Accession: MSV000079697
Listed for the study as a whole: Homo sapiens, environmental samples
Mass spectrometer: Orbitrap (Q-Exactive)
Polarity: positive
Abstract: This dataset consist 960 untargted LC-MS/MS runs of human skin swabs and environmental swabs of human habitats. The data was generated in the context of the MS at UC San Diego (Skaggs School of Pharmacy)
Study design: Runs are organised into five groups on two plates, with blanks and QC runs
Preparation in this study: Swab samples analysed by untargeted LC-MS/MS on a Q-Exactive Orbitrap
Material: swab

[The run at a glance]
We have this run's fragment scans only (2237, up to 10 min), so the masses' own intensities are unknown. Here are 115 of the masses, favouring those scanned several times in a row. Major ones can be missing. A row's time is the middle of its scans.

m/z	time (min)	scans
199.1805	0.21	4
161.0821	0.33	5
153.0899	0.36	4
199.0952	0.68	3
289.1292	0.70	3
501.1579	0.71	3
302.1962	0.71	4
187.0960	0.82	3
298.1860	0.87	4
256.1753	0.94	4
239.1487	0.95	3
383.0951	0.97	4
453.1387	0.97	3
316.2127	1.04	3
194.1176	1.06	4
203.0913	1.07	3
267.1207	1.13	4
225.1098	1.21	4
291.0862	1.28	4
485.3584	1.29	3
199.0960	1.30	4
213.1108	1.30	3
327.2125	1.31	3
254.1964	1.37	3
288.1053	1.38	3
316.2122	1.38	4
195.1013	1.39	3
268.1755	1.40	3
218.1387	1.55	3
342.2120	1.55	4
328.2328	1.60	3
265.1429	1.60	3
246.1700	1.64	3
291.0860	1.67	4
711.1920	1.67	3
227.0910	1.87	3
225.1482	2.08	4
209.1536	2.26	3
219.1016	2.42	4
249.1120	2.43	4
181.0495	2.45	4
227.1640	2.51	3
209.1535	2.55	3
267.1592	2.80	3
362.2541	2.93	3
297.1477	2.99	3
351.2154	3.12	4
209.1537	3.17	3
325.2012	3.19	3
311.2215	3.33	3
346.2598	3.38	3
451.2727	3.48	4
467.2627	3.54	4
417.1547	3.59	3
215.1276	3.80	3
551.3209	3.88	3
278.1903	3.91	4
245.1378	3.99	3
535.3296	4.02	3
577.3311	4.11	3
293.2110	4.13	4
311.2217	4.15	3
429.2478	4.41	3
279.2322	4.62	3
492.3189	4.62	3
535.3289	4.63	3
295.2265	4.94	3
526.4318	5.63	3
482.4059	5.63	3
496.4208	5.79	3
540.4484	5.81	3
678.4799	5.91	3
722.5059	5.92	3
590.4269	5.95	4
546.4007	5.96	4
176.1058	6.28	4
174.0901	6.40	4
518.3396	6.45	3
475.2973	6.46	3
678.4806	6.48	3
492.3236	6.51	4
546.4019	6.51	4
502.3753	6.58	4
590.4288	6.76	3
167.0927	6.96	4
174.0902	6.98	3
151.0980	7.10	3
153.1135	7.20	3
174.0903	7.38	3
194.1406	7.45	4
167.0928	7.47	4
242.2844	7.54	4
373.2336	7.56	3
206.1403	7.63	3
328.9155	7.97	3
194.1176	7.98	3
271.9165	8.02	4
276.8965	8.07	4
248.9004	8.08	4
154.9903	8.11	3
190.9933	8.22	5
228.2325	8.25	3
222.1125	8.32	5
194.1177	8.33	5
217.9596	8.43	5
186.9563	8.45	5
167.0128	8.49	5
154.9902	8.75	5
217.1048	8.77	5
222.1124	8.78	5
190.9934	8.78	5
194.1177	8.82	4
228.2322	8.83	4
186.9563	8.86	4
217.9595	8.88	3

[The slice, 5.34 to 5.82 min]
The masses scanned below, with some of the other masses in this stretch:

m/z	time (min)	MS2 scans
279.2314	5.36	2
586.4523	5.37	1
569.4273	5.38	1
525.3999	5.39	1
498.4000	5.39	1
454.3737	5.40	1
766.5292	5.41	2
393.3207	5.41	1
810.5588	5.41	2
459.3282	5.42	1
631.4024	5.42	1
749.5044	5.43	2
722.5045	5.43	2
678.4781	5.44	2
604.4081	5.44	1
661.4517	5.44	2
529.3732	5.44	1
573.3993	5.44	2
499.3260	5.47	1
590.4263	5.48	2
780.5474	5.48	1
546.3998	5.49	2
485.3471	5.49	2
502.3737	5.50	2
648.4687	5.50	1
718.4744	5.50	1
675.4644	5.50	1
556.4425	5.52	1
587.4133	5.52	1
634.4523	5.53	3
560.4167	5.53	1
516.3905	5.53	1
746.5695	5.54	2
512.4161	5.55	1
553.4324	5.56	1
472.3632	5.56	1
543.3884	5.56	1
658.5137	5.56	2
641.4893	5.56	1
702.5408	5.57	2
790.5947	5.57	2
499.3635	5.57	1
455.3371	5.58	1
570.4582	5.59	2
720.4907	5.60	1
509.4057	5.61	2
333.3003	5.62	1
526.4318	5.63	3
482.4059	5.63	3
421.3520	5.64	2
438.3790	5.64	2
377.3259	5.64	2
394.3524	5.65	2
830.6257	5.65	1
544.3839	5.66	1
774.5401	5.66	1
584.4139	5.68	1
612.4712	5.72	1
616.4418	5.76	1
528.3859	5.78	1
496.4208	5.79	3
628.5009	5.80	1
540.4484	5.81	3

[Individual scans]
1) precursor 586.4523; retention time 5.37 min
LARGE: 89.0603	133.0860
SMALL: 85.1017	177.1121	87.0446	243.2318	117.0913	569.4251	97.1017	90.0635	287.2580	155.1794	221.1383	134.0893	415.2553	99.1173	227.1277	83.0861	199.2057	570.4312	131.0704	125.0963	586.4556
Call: [M+NH4]+ of C29H60O10; a weak lead is CCCCCCCCCCCOCCOCCOCCOCCOCCOCCOCCOCCOCCO or something close to it.
Assigned peaks:
- 586.4556 C29H64NO10+ precursor
- 569.4251 C29H61O10+
- 287.2580 C17H35O3+
- 243.2318 C15H31O2+
- 177.1121 C8H17O4+
- 117.0913 C6H13O2+
- 97.1017 C7H13+
- 89.0603 C4H9O2+
- 87.0446 C4H7O2+
- 85.1017 C6H13+

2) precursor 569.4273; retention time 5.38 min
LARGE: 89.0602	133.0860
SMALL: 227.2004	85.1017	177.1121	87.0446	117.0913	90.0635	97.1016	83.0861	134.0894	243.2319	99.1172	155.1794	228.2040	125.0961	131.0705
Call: Elutes with scan 1, and the two masses fit one molecule, C29H60O10, as [M+NH4]+ there and [M+H]+ here. That would make the ion C29H61O10+.
Assigned peaks:
- 227.2004 C14H27O2+
- 177.1121 C8H17O4+
- 117.0913 C6H13O2+
- 97.1016 C7H13+
- 89.0602 C4H9O2+
- 87.0446 C4H7O2+
- 85.1017 C6H13+

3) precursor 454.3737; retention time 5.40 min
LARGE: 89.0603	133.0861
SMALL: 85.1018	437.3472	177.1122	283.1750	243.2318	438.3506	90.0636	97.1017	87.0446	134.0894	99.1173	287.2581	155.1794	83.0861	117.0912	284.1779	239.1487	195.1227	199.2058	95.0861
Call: [M+NH4]+ of C23H48O7; a weak lead is CCCCCCCCCCCOCCOCCOCCOCCOCCOCCO or something close to it. Likely class: Organooxygen compounds.
Assigned peaks:
- 437.3472 C23H49O7+
- 283.1750 C12H27O7+
- 243.2318 C15H31O2+
- 177.1122 C8H17O4+
- 97.1017 C7H13+
- 89.0603 C4H9O2+
- 85.1018 C6H13+

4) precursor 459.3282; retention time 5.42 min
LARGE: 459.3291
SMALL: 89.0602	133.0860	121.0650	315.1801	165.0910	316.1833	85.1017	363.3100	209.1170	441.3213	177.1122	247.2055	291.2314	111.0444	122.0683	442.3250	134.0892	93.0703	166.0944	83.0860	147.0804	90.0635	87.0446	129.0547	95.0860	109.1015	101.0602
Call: Comes out with scan 3, and together they fit one molecule, C23H48O7, as [M+NH4]+ there and [M+Na]+ here. So this ion is probably C23H48NaO7+.
Assigned peaks:
- 459.3291 C23H48NaO7+ precursor
- 363.3100 C20H43O5+
- 247.2055 C17H27O+
- 209.1170 C12H17O3+
- 177.1122 C8H17O4+
- 165.0910 C10H13O2+
- 147.0804 C10H11O+
- 129.0547 C6H9O3+
- 121.0650 C8H9O+
- 111.0444 C6H7O2+
- 109.1015 C8H13+
- 101.0602 C5H9O2+
- 95.0860 C7H11+
- 93.0703 C7H9+
- 89.0602 C4H9O2+
- 87.0446 C4H7O2+
- 85.1017 C6H13+
- 83.0860 C6H11+

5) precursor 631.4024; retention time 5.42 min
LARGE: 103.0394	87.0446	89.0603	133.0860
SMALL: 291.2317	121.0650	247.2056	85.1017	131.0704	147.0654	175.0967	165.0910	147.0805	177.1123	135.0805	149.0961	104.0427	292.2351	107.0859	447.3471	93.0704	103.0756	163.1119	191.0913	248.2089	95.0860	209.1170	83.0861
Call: C33H59O11+; most likely C33H58O11 as [M+H]+. No structure assigned.
Possible structures for C33H58O11 [M+H]+ (probability):
- 0.20 CCCCCCCCCc1ccc(OCCOCCOCCOCCOCCOCCOCCOCCOCC(=O)O)cc1 (in silico)
- 0.80 not listed
Assigned peaks:
- 291.2317 C19H31O2+
- 247.2056 C17H27O+
- 177.1123 C8H17O4+
- 175.0967 C8H15O4+
- 165.0910 C10H13O2+
- 149.0961 C10H13O+
- 147.0805 C10H11O+
- 147.0654 C6H11O4+
- 131.0704 C6H11O3+
- 121.0650 C8H9O+
- 103.0394 C4H7O3+
- 89.0603 C4H9O2+
- 87.0446 C4H7O2+
- 85.1017 C6H13+

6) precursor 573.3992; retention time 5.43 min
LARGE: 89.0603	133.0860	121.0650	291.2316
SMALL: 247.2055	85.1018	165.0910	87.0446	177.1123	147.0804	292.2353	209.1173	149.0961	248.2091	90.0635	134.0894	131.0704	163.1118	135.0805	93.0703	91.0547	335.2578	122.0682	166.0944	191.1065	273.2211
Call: The ion is C31H57O9+.
Assigned peaks:
- 291.2316 C19H31O2+
- 247.2055 C17H27O+
- 209.1173 C12H17O3+
- 165.0910 C10H13O2+
- 149.0961 C10H13O+
- 147.0804 C10H11O+
- 131.0704 C6H11O3+
- 121.0650 C8H9O+
- 87.0446 C4H7O2+
- 85.1018 C6H13+

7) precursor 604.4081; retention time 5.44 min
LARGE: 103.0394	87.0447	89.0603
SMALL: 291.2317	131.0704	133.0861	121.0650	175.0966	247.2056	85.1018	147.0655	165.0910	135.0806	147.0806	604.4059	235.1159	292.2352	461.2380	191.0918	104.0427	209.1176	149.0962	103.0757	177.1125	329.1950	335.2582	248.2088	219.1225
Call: [M+NH4]+ of C31H54O10; a weak lead is CCCCCCCCCc1ccc(OCCOCCOCCOCCOCCOCCOCCOCC(=O)O)cc1 or something close to it.
Possible structures for C31H54O10 [M+NH4]+ (probability):
- 0.39 CCCCCCCCCc1ccc(OCCOCCOCCOCCOCCOCCOCCOCC(=O)O)cc1
- 0.05 CCC(C)CCC(CC)c1ccc(OCCOCCOCCOCCOCCOCCOCCOCC(=O)O)cc1
- 0.03 CCCCCCC(C)(C)c1ccc(OCCOCCOCCOCCOCCOCCOCCOCC(=O)O)cc1 (in silico)
- 0.53 not listed
Assigned peaks:
- 604.4059 C31H58NO10+ precursor
- 461.2380 C22H37O10+
- 291.2317 C19H31O2+
- 247.2056 C17H27O+
- 209.1176 C12H17O3+
- 191.0918 C8H15O5+
- 177.1125 C8H17O4+
- 175.0966 C8H15O4+
- 165.0910 C10H13O2+
- 149.0962 C10H13O+
- 147.0806 C10H11O+
- 147.0655 C6H11O4+
- 131.0704 C6H11O3+
- 121.0650 C8H9O+
- 103.0757 C5H11O2+
- 103.0394 C4H7O3+
- 89.0603 C4H9O2+
- 87.0447 C4H7O2+
- 85.1018 C6H13+

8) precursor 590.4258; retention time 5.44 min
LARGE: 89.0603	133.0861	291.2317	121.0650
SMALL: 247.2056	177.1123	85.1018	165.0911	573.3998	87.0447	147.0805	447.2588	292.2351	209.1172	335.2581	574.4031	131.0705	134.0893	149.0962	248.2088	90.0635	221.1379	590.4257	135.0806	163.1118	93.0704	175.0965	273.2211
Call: [M+NH4]+ of C31H56O9; a weak lead is CCCCCCCCCc1ccc(OCCOCCOCCOCCOCCOCCOCCOCCO)cc1 or something close to it. Likely class: Phenol ethers.
Possible structures for C31H56O9 [M+NH4]+ (probability):
- 0.30 CCCCCCCCCc1ccc(OCCOCCOCCOCCOCCOCCOCCOCCO)cc1
- 0.20 CCCCCCC(C)(C)c1ccc(OCCOCCOCCOCCOCCOCCOCCOCCO)cc1
- 0.50 not listed
Assigned peaks:
- 590.4257 C31H60NO9+ precursor
- 573.3998 C31H57O9+
- 447.2588 C22H39O9+
- 291.2317 C19H31O2+
- 247.2056 C17H27O+
- 209.1172 C12H17O3+
- 165.0911 C10H13O2+
- 149.0962 C10H13O+
- 147.0805 C10H11O+
- 131.0705 C6H11O3+
- 121.0650 C8H9O+
- 87.0447 C4H7O2+
- 85.1018 C6H13+

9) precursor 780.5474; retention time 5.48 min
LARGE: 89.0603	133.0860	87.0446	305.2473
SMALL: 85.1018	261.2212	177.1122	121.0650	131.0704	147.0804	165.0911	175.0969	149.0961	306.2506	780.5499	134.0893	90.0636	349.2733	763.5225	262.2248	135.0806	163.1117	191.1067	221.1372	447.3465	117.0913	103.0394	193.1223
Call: C40H78NO13+; most likely C40H74O13 as [M+NH4]+. No structure assigned.
Possible structures for C40H74O13 [M+NH4]+ (probability):
- 0.13 CCCCCCCCCCc1ccc(OCCOCCOCCOCCOCCOCCOCCOCCOCCOCCOCCOCCO)cc1 (in silico)
- 0.87 not listed
Assigned peaks:
- 780.5499 C40H78NO13+ precursor
- 763.5225 C40H75O13+
- 349.2733 C22H37O3+
- 305.2473 C20H33O2+
- 261.2212 C18H29O+
- 177.1122 C8H17O4+
- 175.0969 C8H15O4+
- 165.0911 C10H13O2+
- 163.1117 C11H15O+
- 149.0961 C10H13O+
- 147.0804 C10H11O+
- 131.0704 C6H11O3+
- 121.0650 C8H9O+
- 89.0603 C4H9O2+
- 87.0446 C4H7O2+
- 85.1018 C6H13+

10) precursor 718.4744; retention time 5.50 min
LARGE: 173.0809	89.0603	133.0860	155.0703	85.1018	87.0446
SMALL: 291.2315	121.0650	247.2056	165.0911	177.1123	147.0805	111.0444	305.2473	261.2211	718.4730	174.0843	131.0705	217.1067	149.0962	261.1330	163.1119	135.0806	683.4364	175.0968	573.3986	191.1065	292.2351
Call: Tentative composition C37H68NO12+.
Assigned peaks:
- 718.4730 C37H68NO12+ precursor
- 683.4364 C37H63O11+
- 573.3986 C31H57O9+
- 305.2473 C20H33O2+
- 291.2315 C19H31O2+
- 261.2211 C18H29O+
- 261.1330 C12H21O6+
- 247.2056 C17H27O+
- 217.1067 C10H17O5+
- 191.1065 C12H15O2+
- 177.1123 C8H17O4+
- 175.0968 C8H15O4+
- 173.0809 C8H13O4+
- 165.0911 C10H13O2+
- 163.1119 C11H15O+
- 155.0703 C8H11O3+
- 149.0962 C10H13O+
- 147.0805 C10H11O+
- 131.0705 C6H11O3+
- 121.0650 C8H9O+
- 111.0444 C6H7O2+
- 89.0603 C4H9O2+
- 87.0446 C4H7O2+
- 85.1018 C6H13+

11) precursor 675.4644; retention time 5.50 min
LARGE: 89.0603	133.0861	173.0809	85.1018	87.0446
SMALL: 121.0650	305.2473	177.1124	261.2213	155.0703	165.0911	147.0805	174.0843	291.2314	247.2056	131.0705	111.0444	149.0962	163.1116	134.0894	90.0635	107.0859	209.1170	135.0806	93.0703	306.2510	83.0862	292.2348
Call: Tentative composition C36H67O11+. This scan alone may not settle the call.
Assigned peaks:
- 305.2473 C20H33O2+
- 291.2314 C19H31O2+
- 261.2213 C18H29O+
- 247.2056 C17H27O+
- 209.1170 C12H17O3+
- 177.1124 C8H17O4+
- 173.0809 C8H13O4+
- 165.0911 C10H13O2+
- 163.1116 C11H15O+
- 155.0703 C8H11O3+
- 149.0962 C10H13O+
- 147.0805 C10H11O+
- 131.0705 C6H11O3+
- 121.0650 C8H9O+
- 111.0444 C6H7O2+
- 107.0859 C8H11+
- 93.0703 C7H9+
- 89.0603 C4H9O2+
- 87.0446 C4H7O2+
- 85.1018 C6H13+
- 83.0862 C6H11+

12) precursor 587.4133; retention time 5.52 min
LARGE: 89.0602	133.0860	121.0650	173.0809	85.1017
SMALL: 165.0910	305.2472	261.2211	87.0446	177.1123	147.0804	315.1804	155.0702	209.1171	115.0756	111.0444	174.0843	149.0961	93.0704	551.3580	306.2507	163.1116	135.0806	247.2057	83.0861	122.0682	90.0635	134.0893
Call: C32H59O9+; most likely C32H58O9 as [M+H]+. No structure assigned.
Possible structures for C32H58O9 [M+H]+ (probability):
- 0.13 CCCCCCCCCCc1ccc(OCCOCCOCCOCCOCCOCCOCCOCCO)cc1 (in silico)
- 0.87 not listed
Assigned peaks:
- 315.1804 C16H27O6+
- 305.2472 C20H33O2+
- 261.2211 C18H29O+
- 247.2057 C17H27O+
- 209.1171 C12H17O3+
- 173.0809 C8H13O4+
- 165.0910 C10H13O2+
- 163.1116 C11H15O+
- 155.0702 C8H11O3+
- 149.0961 C10H13O+
- 147.0804 C10H11O+
- 121.0650 C8H9O+
- 115.0756 C6H11O2+
- 111.0444 C6H7O2+
- 93.0704 C7H9+
- 87.0446 C4H7O2+
- 85.1017 C6H13+
- 83.0861 C6H11+

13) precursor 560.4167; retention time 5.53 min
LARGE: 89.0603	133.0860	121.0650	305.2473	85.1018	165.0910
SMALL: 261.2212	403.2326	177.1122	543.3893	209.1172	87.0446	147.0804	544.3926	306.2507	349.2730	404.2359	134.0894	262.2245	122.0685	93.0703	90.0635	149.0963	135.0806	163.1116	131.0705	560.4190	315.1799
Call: C30H58NO8+; most likely C30H54O8 as [M+NH4]+. No structure assigned.
Assigned peaks:
- 560.4190 C30H58NO8+ precursor
- 543.3893 C30H55O8+
- 403.2326 C20H35O8+
- 305.2473 C20H33O2+
- 261.2212 C18H29O+
- 209.1172 C12H17O3+
- 165.0910 C10H13O2+
- 149.0963 C10H13O+
- 147.0804 C10H11O+
- 121.0650 C8H9O+
- 93.0703 C7H9+
- 87.0446 C4H7O2+
- 85.1018 C6H13+

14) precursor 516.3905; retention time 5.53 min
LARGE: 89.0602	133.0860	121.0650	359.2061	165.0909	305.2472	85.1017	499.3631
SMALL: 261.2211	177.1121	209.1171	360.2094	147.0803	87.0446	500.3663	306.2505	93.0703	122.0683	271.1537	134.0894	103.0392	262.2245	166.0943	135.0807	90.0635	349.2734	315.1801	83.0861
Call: [M+NH4]+ of C28H50O7; a weak lead is CCCCCCCCCCc1ccc(OCCOCCOCCOCCOCCOCCO)cc1 or something close to it. Likely class: Benzene and substituted derivatives.
Possible structures for C28H50O7 [M+NH4]+ (probability):
- 0.30 CCCCCCCCCCc1ccc(OCCOCCOCCOCCOCCOCCO)cc1
- 0.03 CCCCCCCC(C)(C)c1ccc(OCCOCCOCCOCCOCCOCCO)cc1 (in silico)
- 0.67 not listed
Assigned peaks:
- 499.3631 C28H51O7+
- 359.2061 C18H31O7+
- 315.1801 C16H27O6+
- 271.1537 C14H23O5+
- 261.2211 C18H29O+
- 209.1171 C12H17O3+
- 165.0909 C10H13O2+
- 147.0803 C10H11O+
- 121.0650 C8H9O+
- 103.0392 C4H7O3+
- 93.0703 C7H9+
- 87.0446 C4H7O2+
- 85.1017 C6H13+

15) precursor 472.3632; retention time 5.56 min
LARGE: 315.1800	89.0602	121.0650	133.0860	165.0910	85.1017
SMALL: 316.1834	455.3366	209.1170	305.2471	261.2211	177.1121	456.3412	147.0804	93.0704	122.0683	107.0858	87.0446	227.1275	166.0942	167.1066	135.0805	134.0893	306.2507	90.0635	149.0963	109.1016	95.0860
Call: The ion is C26H50NO6+.
Assigned peaks:
- 455.3366 C26H47O6+
- 315.1800 C16H27O6+
- 227.1275 C12H19O4+
- 209.1170 C12H17O3+
- 167.1066 C10H15O2+
- 165.0910 C10H13O2+
- 149.0963 C10H13O+
- 147.0804 C10H11O+
- 121.0650 C8H9O+
- 109.1016 C8H13+
- 107.0858 C8H11+
- 95.0860 C7H11+
- 93.0704 C7H9+
- 87.0446 C4H7O2+
- 85.1017 C6H13+

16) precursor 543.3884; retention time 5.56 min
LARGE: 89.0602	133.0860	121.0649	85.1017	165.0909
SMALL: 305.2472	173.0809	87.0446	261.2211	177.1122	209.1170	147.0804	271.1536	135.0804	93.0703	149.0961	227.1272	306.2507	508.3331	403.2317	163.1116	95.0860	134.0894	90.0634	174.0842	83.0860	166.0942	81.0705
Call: Comes out with scan 13, and the two masses fit one molecule, C30H54O8, as [M+NH4]+ there and [M+H]+ here. That would make the ion C30H55O8+.
Possible structures for C30H54O8 [M+H]+ (probability):
- 0.14 CCCCCCCCCCc1ccc(OCCOCCOCCOCCOCCOCCOCCO)cc1 (in silico)
- 0.86 not listed
Assigned peaks:
- 403.2317 C20H35O8+
- 305.2472 C20H33O2+
- 271.1536 C14H23O5+
- 261.2211 C18H29O+
- 227.1272 C12H19O4+
- 209.1170 C12H17O3+
- 173.0809 C8H13O4+
- 165.0909 C10H13O2+
- 163.1116 C11H15O+
- 149.0961 C10H13O+
- 147.0804 C10H11O+
- 121.0649 C8H9O+
- 95.0860 C7H11+
- 93.0703 C7H9+
- 87.0446 C4H7O2+
- 85.1017 C6H13+
- 83.0860 C6H11+
- 81.0705 C6H9+

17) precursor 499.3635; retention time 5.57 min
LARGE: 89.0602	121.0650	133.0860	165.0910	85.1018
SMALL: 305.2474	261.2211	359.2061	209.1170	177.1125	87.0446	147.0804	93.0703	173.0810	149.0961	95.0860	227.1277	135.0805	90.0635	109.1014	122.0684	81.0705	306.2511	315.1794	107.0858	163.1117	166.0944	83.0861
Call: Comes out with scan 14, and the two masses fit one molecule, C28H50O7, as [M+NH4]+ there and [M+H]+ here. So this ion is probably C28H51O7+.
Possible structures for C28H50O7 [M+H]+ (probability):
- 0.43 CCCCCCCCCCc1ccc(OCCOCCOCCOCCOCCOCCO)cc1
- 0.57 not listed
Assigned peaks:
- 359.2061 C18H31O7+
- 315.1794 C16H27O6+
- 305.2474 C20H33O2+
- 261.2211 C18H29O+
- 227.1277 C12H19O4+
- 209.1170 C12H17O3+
- 173.0810 C8H13O4+
- 165.0910 C10H13O2+
- 163.1117 C11H15O+
- 149.0961 C10H13O+
- 147.0804 C10H11O+
- 121.0650 C8H9O+
- 109.1014 C8H13+
- 107.0858 C8H11+
- 95.0860 C7H11+
- 93.0703 C7H9+
- 87.0446 C4H7O2+
- 85.1018 C6H13+
- 83.0861 C6H11+
- 81.0705 C6H9+

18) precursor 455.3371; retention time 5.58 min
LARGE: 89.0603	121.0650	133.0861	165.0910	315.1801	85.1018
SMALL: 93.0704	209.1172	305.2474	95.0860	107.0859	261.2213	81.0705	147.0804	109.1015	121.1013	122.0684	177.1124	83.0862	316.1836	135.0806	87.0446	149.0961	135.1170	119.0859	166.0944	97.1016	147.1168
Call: C26H47O6+; most likely C26H46O6 as [M+H]+. No structure assigned.
Assigned peaks:
- 315.1801 C16H27O6+
- 305.2474 C20H33O2+
- 261.2213 C18H29O+
- 209.1172 C12H17O3+
- 165.0910 C10H13O2+
- 149.0961 C10H13O+
- 147.1168 C11H15+
- 147.0804 C10H11O+
- 135.1170 C10H15+
- 121.1013 C9H13+
- 121.0650 C8H9O+
- 119.0859 C9H11+
- 109.1015 C8H13+
- 107.0859 C8H11+
- 97.1016 C7H13+
- 95.0860 C7H11+
- 93.0704 C7H9+
- 87.0446 C4H7O2+
- 85.1018 C6H13+
- 83.0862 C6H11+
- 81.0705 C6H9+

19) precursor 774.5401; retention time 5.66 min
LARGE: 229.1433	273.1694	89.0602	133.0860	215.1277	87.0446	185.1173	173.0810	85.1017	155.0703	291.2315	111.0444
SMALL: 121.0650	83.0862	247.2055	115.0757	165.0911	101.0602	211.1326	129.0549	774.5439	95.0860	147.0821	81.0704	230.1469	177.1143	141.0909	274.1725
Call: Small ions: 155.0703 C8H11O3+, 141.0909 C8H13O2+, 129.0549 C6H9O3+, 121.0650 C8H9O+, 115.0757 C6H11O2+, 111.0444 C6H7O2+, 101.0602 C5H9O2+, 95.0860 C7H11+, 89.0602 C4H9O2+, 87.0446 C4H7O2+, 85.1017 C6H13+, 83.0862 C6H11+, 81.0704 C6H9+. Often a marker: 89.0602 (polyethylene glycol unit); isomers are possible. No confident formula. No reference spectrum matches.

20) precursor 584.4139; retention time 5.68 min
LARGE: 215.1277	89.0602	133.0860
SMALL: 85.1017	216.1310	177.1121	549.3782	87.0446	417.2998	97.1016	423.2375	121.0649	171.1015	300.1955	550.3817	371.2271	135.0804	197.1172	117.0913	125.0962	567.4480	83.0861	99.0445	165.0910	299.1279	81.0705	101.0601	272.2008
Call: C32H58NO8+; most likely C32H54O8 as [M+NH4]+. No structure assigned.
Assigned peaks:
- 549.3782 C32H53O7+
- 300.1955 C19H26NO2+
- 215.1277 C11H19O4+
- 197.1172 C11H17O3+
- 171.1015 C9H15O3+
- 121.0649 C8H9O+
- 117.0913 C6H13O2+
- 97.1016 C7H13+
- 87.0446 C4H7O2+
- 85.1017 C6H13+
- 83.0861 C6H11+

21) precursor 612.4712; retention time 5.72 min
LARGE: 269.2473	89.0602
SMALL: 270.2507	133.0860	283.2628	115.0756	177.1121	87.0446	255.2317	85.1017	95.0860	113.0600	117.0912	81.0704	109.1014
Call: C31H66NO10+; most likely C31H62O10 as [M+NH4]+. No structure assigned. Likely class: Fatty Acyls.
Possible structures for C31H62O10 [M+NH4]+ (probability):
- 0.17 CCCCCCCCCCCCCCC(=O)OCCOCCOCCOCCOCCOCCOCCOCCO (in silico)
- 0.03 CC(C)CCCCCCCCCCCC(=O)OCCOCCOCCOCCOCCOCCOCCOCCO (in silico)
- 0.80 not listed
Assigned peaks:
- 283.2628 C18H35O2+
- 269.2473 C17H33O2+
- 255.2317 C16H31O2+
- 177.1121 C8H17O4+
- 115.0756 C6H11O2+
- 89.0602 C4H9O2+
- 87.0446 C4H7O2+

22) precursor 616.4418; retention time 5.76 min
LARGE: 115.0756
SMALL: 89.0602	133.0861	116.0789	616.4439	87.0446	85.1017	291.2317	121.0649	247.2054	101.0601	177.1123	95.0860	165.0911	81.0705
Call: C33H62NO9+; most likely C33H58O9 as [M+NH4]+. No structure assigned.
Possible structures for C33H58O9 [M+NH4]+ (probability):
- 0.10 CCCCCCCCCc1ccc(OCCOCCOCCOCCOCCOCCOCCOC(=O)CCC)cc1
- 0.90 not listed
Assigned peaks:
- 616.4439 C33H62NO9+ precursor
- 115.0756 C6H11O2+
- 87.0446 C4H7O2+
- 85.1017 C6H13+

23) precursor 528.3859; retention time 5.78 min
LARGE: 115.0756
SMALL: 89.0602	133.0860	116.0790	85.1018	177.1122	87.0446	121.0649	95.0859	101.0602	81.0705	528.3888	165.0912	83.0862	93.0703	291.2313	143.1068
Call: C29H54NO7+; most likely C29H50O7 as [M+NH4]+. No structure assigned.
Assigned peaks:
- 528.3888 C29H54NO7+ precursor
- 115.0756 C6H11O2+
- 87.0446 C4H7O2+
- 85.1018 C6H13+

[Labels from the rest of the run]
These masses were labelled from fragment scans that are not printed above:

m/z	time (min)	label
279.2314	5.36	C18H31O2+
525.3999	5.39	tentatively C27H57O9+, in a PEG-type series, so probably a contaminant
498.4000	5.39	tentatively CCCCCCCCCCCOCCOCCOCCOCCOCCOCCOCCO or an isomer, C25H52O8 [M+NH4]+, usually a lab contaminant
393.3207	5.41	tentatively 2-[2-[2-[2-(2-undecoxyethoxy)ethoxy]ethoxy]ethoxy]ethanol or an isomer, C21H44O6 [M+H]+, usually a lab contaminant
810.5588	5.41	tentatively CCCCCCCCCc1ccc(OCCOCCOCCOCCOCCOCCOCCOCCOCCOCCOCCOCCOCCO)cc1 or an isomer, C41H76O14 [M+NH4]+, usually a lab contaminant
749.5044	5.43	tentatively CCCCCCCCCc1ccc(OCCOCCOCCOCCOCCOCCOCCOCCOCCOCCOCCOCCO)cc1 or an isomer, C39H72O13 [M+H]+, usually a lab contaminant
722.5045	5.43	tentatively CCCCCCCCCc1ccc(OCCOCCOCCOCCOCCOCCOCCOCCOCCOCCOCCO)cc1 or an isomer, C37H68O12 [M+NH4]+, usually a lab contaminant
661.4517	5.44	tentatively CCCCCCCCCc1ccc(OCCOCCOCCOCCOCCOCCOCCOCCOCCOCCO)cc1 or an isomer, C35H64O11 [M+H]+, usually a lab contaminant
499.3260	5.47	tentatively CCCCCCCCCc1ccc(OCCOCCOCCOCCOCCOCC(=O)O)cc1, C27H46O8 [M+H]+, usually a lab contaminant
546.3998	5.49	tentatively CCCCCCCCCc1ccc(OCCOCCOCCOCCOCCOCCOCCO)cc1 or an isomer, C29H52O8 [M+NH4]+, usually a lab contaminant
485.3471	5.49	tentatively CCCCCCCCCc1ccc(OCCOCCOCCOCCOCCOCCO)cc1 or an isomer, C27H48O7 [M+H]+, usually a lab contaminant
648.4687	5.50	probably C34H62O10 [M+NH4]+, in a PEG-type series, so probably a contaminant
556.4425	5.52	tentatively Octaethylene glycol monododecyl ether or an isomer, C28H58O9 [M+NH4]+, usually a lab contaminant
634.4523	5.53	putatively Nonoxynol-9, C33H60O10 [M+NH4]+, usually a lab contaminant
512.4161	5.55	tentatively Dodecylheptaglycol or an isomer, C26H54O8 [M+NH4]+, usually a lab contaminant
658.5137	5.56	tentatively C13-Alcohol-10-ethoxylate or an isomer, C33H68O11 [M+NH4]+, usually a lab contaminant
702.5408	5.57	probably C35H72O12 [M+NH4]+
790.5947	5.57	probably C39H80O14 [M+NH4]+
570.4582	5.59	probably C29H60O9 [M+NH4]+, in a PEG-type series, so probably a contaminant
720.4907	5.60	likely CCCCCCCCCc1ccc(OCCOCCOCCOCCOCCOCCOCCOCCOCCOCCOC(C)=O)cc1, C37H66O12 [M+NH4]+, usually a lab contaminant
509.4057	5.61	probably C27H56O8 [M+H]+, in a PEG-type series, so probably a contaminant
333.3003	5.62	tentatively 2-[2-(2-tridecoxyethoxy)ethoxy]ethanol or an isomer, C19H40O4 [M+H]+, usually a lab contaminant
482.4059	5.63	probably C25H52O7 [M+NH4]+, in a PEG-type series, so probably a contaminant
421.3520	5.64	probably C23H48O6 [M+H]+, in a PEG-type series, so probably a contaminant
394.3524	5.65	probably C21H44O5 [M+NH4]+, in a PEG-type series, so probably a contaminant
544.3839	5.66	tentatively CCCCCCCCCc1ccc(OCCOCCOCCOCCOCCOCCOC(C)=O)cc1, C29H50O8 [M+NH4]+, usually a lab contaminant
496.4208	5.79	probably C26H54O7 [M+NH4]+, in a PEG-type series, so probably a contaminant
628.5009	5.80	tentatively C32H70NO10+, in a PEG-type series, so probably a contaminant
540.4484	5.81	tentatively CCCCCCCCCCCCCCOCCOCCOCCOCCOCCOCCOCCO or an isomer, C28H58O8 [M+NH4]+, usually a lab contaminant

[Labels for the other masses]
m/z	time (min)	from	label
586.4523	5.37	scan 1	tentatively CCCCCCCCCCCOCCOCCOCCOCCOCCOCCOCCOCCOCCO or an isomer, C29H60O10 [M+NH4]+, usually a lab contaminant
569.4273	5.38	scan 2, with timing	probably [M+H]+ of the molecule that gives 586.4523 (tentatively CCCCCCCCCCCOCCOCCOCCOCCOCCOCCOCCOCCOCCO or an isomer), usually a lab contaminant
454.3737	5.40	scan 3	tentatively CCCCCCCCCCCOCCOCCOCCOCCOCCOCCO or an isomer, C23H48O7 [M+NH4]+, usually a lab contaminant
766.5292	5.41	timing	probably [M+NH4]+ of the molecule that gives 749.5044 (C39H72O13), usually a lab contaminant
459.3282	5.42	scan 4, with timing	probably [M+Na]+ of the molecule that gives 454.3737 (tentatively CCCCCCCCCCCOCCOCCOCCOCCOCCOCCO or an isomer), usually a lab contaminant
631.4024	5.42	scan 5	probably C33H58O11 [M+H]+
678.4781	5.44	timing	probably [M+NH4]+ of the molecule that gives 661.4517 (C35H64O11), usually a lab contaminant
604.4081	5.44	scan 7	tentatively CCCCCCCCCc1ccc(OCCOCCOCCOCCOCCOCCOCCOCC(=O)O)cc1 or an isomer, C31H54O10 [M+NH4]+, usually a lab contaminant
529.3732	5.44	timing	probably [M+H]+ of the molecule that gives 546.3998 (tentatively CCCCCCCCCc1ccc(OCCOCCOCCOCCOCCOCCOCCO)cc1 or an isomer), usually a lab contaminant
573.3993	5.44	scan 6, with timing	probably [M+H]+ of the molecule that gives 590.4263 (tentatively CCCCCCCCCc1ccc(OCCOCCOCCOCCOCCOCCOCCOCCO)cc1 or an isomer), usually a lab contaminant
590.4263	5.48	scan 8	tentatively CCCCCCCCCc1ccc(OCCOCCOCCOCCOCCOCCOCCOCCO)cc1 or an isomer, C31H56O9 [M+NH4]+, usually a lab contaminant
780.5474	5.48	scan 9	probably C40H74O13 [M+NH4]+, in a PEG-type series, so probably a contaminant
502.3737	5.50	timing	probably [M+NH4]+ of the molecule that gives 485.3471 (tentatively CCCCCCCCCc1ccc(OCCOCCOCCOCCOCCOCCO)cc1 or an isomer), usually a lab contaminant
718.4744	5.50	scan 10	tentatively C37H68NO12+
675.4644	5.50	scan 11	tentatively C36H67O11+
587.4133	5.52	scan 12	probably C32H58O9 [M+H]+
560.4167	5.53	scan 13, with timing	probably [M+NH4]+ of the molecule that gives 543.3884 (C30H54O8)
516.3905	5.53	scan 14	tentatively CCCCCCCCCCc1ccc(OCCOCCOCCOCCOCCOCCO)cc1 or an isomer, C28H50O7 [M+NH4]+, usually a lab contaminant
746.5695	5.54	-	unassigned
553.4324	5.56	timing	probably [M+H]+ of the molecule that gives 570.4582 (C29H60O9), in a PEG-type series, so probably a contaminant
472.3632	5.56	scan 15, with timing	probably [M+NH4]+ of the molecule that gives 455.3371 (C26H46O6)
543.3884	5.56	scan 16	probably C30H54O8 [M+H]+
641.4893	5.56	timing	probably [M+H]+ of the molecule that gives 658.5137 (tentatively C13-Alcohol-10-ethoxylate or an isomer), usually a lab contaminant
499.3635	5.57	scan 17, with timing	probably [M+H]+ of the molecule that gives 516.3905 (tentatively CCCCCCCCCCc1ccc(OCCOCCOCCOCCOCCOCCO)cc1 or an isomer), usually a lab contaminant
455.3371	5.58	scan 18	probably C26H46O6 [M+H]+
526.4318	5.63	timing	probably [M+NH4]+ of the molecule that gives 509.4057 (C27H56O8), in a PEG-type series, so probably a contaminant
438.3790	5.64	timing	probably [M+NH4]+ of the molecule that gives 421.3520 (C23H48O6), in a PEG-type series, so probably a contaminant
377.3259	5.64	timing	probably [M+H]+ of the molecule that gives 394.3524 (C21H44O5), in a PEG-type series, so probably a contaminant
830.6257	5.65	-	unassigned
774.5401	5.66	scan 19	unassigned
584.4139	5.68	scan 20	probably C32H54O8 [M+NH4]+
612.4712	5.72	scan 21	probably C31H62O10 [M+NH4]+
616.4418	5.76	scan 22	probably C33H58O9 [M+NH4]+
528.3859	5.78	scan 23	probably C29H50O7 [M+NH4]+

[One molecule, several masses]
- At 5.37 min, 2 masses probably come from one molecule, tentatively CCCCCCCCCCCOCCOCCOCCOCCOCCOCCOCCOCCOCCO or an isomer (C29H60O10), usually a lab contaminant: 586.4523 [M+NH4]+ and 569.4273 [M+H]+.
- At 5.40 min, 2 masses probably come from one molecule, tentatively CCCCCCCCCCCOCCOCCOCCOCCOCCOCCO or an isomer (C23H48O7), usually a lab contaminant: 454.3737 [M+NH4]+ and 459.3282 [M+Na]+.
- At 5.43 min, 2 masses probably come from one molecule, tentatively CCCCCCCCCc1ccc(OCCOCCOCCOCCOCCOCCOCCOCCOCCOCCOCCOCCO)cc1 or an isomer (C39H72O13), usually a lab contaminant: 749.5044 [M+H]+ and 766.5292 [M+NH4]+.
- At 5.44 min, 2 masses probably come from one molecule, tentatively CCCCCCCCCc1ccc(OCCOCCOCCOCCOCCOCCOCCOCCOCCOCCO)cc1 or an isomer (C35H64O11), usually a lab contaminant: 661.4517 [M+H]+ and 678.4781 [M+NH4]+.
- At 5.48 min, 2 masses probably come from one molecule, tentatively CCCCCCCCCc1ccc(OCCOCCOCCOCCOCCOCCOCCOCCO)cc1 or an isomer (C31H56O9), usually a lab contaminant: 590.4263 [M+NH4]+ and 573.3993 [M+H]+.
- At 5.49 min, 2 masses probably come from one molecule, tentatively CCCCCCCCCc1ccc(OCCOCCOCCOCCOCCOCCOCCO)cc1 or an isomer (C29H52O8), usually a lab contaminant: 546.3998 [M+NH4]+ and 529.3732 [M+H]+.
- At 5.49 min, 2 masses probably come from one molecule, tentatively CCCCCCCCCc1ccc(OCCOCCOCCOCCOCCOCCO)cc1 or an isomer (C27H48O7), usually a lab contaminant: 485.3471 [M+H]+ and 502.3737 [M+NH4]+.
- At 5.53 min, 2 masses probably come from one molecule, tentatively CCCCCCCCCCc1ccc(OCCOCCOCCOCCOCCOCCO)cc1 or an isomer (C28H50O7), usually a lab contaminant: 516.3905 [M+NH4]+ and 499.3635 [M+H]+.
- At 5.56 min, 2 masses probably come from one molecule, C30H54O8: 543.3884 [M+H]+ and 560.4167 [M+NH4]+.
- At 5.56 min, 2 masses probably come from one molecule, tentatively C13-Alcohol-10-ethoxylate or an isomer (C33H68O11), usually a lab contaminant: 658.5137 [M+NH4]+ and 641.4893 [M+H]+.
- At 5.58 min, 2 masses probably come from one molecule, C26H46O6: 455.3371 [M+H]+ and 472.3632 [M+NH4]+.
- At 5.59 min, 2 masses probably come from one molecule, C29H60O9, in a PEG-type series, so probably a contaminant: 570.4582 [M+NH4]+ and 553.4324 [M+H]+.
- At 5.61 min, 2 masses probably come from one molecule, C27H56O8, in a PEG-type series, so probably a contaminant: 509.4057 [M+H]+ and 526.4318 [M+NH4]+.
- At 5.64 min, 2 masses probably come from one molecule, C23H48O6, in a PEG-type series, so probably a contaminant: 421.3520 [M+H]+ and 438.3790 [M+NH4]+.
- At 5.65 min, 2 masses probably come from one molecule, C21H44O5, in a PEG-type series, so probably a contaminant: 394.3524 [M+NH4]+ and 377.3259 [M+H]+.